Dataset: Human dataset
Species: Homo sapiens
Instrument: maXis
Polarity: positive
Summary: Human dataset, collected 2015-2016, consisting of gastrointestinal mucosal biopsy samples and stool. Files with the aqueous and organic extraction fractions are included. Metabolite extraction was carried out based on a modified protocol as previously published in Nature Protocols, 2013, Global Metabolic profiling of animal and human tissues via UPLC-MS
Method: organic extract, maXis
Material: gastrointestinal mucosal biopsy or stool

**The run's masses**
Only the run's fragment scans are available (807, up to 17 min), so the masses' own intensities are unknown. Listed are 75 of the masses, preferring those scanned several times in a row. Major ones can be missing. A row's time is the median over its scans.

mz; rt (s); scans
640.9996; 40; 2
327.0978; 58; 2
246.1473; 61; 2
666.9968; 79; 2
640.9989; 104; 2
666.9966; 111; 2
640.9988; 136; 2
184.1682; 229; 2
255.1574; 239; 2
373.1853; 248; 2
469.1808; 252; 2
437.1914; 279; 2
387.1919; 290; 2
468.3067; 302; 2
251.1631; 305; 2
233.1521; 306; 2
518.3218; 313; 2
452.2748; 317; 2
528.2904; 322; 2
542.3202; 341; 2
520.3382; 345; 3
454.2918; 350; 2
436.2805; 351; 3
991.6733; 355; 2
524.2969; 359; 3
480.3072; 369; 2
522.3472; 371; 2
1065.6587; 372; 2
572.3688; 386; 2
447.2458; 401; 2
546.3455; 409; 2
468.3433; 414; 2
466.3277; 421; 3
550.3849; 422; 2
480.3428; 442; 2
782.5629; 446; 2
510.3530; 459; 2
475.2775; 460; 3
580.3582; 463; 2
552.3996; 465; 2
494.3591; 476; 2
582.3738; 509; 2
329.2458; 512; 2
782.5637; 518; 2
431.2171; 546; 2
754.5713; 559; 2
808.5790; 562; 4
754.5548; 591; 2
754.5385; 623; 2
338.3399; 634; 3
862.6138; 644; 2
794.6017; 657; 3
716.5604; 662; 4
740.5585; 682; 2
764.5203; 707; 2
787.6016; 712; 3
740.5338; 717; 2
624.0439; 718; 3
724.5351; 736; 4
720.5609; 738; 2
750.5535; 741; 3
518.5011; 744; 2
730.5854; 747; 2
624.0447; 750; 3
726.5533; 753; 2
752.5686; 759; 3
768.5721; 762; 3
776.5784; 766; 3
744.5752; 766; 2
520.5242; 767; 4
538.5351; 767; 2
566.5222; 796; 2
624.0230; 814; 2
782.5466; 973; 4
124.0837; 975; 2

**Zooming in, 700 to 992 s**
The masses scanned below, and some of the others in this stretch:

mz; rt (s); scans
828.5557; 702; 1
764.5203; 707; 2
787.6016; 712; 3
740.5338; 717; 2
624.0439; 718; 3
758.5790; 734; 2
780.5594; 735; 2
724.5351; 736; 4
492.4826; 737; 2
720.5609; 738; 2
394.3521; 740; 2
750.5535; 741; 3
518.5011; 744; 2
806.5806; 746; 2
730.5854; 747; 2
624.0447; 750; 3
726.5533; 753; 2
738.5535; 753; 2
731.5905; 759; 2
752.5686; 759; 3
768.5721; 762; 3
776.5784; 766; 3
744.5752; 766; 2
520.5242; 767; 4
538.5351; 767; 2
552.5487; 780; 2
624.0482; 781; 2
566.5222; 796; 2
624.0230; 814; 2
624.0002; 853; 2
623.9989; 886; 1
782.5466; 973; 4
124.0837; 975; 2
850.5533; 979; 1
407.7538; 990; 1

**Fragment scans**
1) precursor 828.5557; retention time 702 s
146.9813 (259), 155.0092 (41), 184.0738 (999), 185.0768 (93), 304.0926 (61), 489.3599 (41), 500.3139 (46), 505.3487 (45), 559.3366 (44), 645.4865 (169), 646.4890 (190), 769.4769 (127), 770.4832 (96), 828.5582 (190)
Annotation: Best ion formula, uncertain: C48H79NO8P+. This scan alone may not settle the call. Estimated probability 0.67.
Annotated peaks: 155.0092 = C3H8O5P+ | 304.0926 = C12H19NO6P+ | 559.3366 = C29H52O8P+ | 769.4769 = C45H70O8P+ (C3H9N lost) | 828.5582 = C48H79NO8P+ (precursor)

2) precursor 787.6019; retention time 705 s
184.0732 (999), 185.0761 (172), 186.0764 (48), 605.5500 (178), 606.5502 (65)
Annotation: The ion is C44H85NO8P+. Estimated probability 0.96. Likely class: Glycerophospholipids. What was isolated is the M+1 isotope of that ion.

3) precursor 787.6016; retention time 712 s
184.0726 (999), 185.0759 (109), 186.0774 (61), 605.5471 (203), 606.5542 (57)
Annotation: The ion is C44H85NO8P+. Estimated probability 0.96. Likely class: Glycerophospholipids. What was isolated is the M+1 isotope of that ion.

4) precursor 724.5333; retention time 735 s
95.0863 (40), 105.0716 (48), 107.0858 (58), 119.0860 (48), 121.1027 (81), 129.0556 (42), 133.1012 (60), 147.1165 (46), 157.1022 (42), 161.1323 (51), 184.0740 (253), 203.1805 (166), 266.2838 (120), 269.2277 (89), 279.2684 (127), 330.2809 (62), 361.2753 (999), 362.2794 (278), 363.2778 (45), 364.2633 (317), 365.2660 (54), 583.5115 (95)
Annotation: Small ions: 161.1323 C12H17+, 133.1012 C10H13+, 107.0858 C8H11+.

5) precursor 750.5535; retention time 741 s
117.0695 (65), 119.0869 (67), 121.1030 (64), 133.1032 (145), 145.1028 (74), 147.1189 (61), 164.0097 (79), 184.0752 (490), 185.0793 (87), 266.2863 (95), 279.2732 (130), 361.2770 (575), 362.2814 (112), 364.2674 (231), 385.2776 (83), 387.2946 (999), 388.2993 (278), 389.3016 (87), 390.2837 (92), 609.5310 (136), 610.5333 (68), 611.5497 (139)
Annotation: Precursor loses C2H8NO4P to 609.5310. Small ions: 117.0695 C9H9+.

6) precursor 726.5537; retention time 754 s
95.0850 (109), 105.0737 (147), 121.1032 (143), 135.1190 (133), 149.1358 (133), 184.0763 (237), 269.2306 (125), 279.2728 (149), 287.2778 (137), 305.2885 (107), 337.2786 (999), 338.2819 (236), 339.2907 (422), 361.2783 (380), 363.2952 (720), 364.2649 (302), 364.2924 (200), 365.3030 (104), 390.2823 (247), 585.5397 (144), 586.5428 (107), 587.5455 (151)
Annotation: Best ion formula, uncertain: C41H76NO9+. This scan alone may not settle the call.

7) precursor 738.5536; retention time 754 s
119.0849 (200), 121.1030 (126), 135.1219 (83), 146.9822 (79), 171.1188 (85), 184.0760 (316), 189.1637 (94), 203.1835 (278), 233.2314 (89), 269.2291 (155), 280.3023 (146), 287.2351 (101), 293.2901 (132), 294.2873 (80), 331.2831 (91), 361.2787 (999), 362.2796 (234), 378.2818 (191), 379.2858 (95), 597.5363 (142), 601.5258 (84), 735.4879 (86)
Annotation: Precursor loses C2H8NO4P to 597.5363. Small ions: 119.0849 C9H11+.

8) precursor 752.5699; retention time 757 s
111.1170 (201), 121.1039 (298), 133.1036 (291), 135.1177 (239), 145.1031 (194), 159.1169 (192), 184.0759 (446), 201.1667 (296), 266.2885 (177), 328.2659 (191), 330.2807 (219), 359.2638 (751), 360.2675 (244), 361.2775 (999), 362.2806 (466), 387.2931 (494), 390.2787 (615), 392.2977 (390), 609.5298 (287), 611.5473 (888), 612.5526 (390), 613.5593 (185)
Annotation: Precursor loses C2H8NO4P to 611.5473. Small ions: 111.1170 C8H15+.

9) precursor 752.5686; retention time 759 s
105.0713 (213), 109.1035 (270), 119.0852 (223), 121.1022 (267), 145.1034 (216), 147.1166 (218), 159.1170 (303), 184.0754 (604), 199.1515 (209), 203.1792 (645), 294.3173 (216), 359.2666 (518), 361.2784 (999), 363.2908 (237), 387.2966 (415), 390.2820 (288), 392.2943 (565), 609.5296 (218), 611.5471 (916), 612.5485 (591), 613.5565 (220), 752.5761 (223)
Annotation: Precursor loses C2H8NO4P to 611.5471. Small ions: 147.1166 C11H15+, 119.0852 C9H11+.

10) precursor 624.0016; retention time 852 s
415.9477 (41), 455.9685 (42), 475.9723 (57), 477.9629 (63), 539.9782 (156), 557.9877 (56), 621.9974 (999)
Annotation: Reads as inorganic or metal-containing ion. Estimated probability 0.80.

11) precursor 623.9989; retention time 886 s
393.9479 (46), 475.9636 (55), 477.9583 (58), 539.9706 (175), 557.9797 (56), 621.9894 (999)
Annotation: Reads as inorganic or metal-containing ion. Estimated probability 0.80.

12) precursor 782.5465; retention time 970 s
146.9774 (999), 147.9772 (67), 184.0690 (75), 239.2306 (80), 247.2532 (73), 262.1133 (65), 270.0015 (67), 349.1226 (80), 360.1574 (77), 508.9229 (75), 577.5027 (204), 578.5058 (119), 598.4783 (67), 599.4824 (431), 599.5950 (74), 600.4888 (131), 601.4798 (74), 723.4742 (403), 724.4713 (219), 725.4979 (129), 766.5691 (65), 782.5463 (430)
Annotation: Precursor loses C3H9N to 723.4742.

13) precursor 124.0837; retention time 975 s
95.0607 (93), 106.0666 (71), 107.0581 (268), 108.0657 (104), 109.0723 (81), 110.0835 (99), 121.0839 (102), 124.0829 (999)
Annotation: Best ion formula, uncertain: C4H11N3Na+. This scan alone may not settle the call.

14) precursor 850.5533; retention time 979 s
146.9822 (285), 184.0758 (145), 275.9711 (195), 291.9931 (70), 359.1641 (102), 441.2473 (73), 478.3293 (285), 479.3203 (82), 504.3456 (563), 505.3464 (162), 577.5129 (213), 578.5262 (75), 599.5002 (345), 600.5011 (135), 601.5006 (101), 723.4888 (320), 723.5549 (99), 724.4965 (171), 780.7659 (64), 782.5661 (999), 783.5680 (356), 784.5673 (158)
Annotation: Best ion formula, uncertain: C45H82NNaO10P+.
Annotated peaks: 601.5006 = C35H69O7+

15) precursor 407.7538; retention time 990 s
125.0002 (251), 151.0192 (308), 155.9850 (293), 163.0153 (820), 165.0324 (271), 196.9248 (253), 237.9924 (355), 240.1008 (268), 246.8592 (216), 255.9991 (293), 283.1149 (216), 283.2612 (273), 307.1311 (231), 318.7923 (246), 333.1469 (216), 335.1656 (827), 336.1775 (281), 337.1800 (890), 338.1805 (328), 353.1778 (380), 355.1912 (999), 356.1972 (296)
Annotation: Not annotated.

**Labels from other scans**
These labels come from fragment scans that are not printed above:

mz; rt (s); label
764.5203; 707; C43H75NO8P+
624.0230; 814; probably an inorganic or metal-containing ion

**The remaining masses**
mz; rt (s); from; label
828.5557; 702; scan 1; tentatively C48H79NO8P+
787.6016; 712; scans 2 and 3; perhaps an isotope peak of C44H85NO8P+
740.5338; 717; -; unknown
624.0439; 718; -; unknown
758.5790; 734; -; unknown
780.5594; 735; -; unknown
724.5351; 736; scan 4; unknown
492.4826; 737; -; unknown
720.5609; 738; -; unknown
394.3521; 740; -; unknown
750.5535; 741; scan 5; unknown
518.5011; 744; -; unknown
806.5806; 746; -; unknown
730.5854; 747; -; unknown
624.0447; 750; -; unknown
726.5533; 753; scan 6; tentatively C41H76NO9+
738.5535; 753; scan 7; unknown
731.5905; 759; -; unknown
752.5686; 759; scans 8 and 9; unknown
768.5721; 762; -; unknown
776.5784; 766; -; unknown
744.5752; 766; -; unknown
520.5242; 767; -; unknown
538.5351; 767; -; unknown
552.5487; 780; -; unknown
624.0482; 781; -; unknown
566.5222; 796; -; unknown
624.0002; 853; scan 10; probably an inorganic or metal-containing ion
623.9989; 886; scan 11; probably an inorganic or metal-containing ion
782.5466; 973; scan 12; unknown
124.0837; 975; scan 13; tentatively C4H11N3Na+
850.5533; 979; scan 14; tentatively C45H82NNaO10P+
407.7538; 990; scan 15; unknown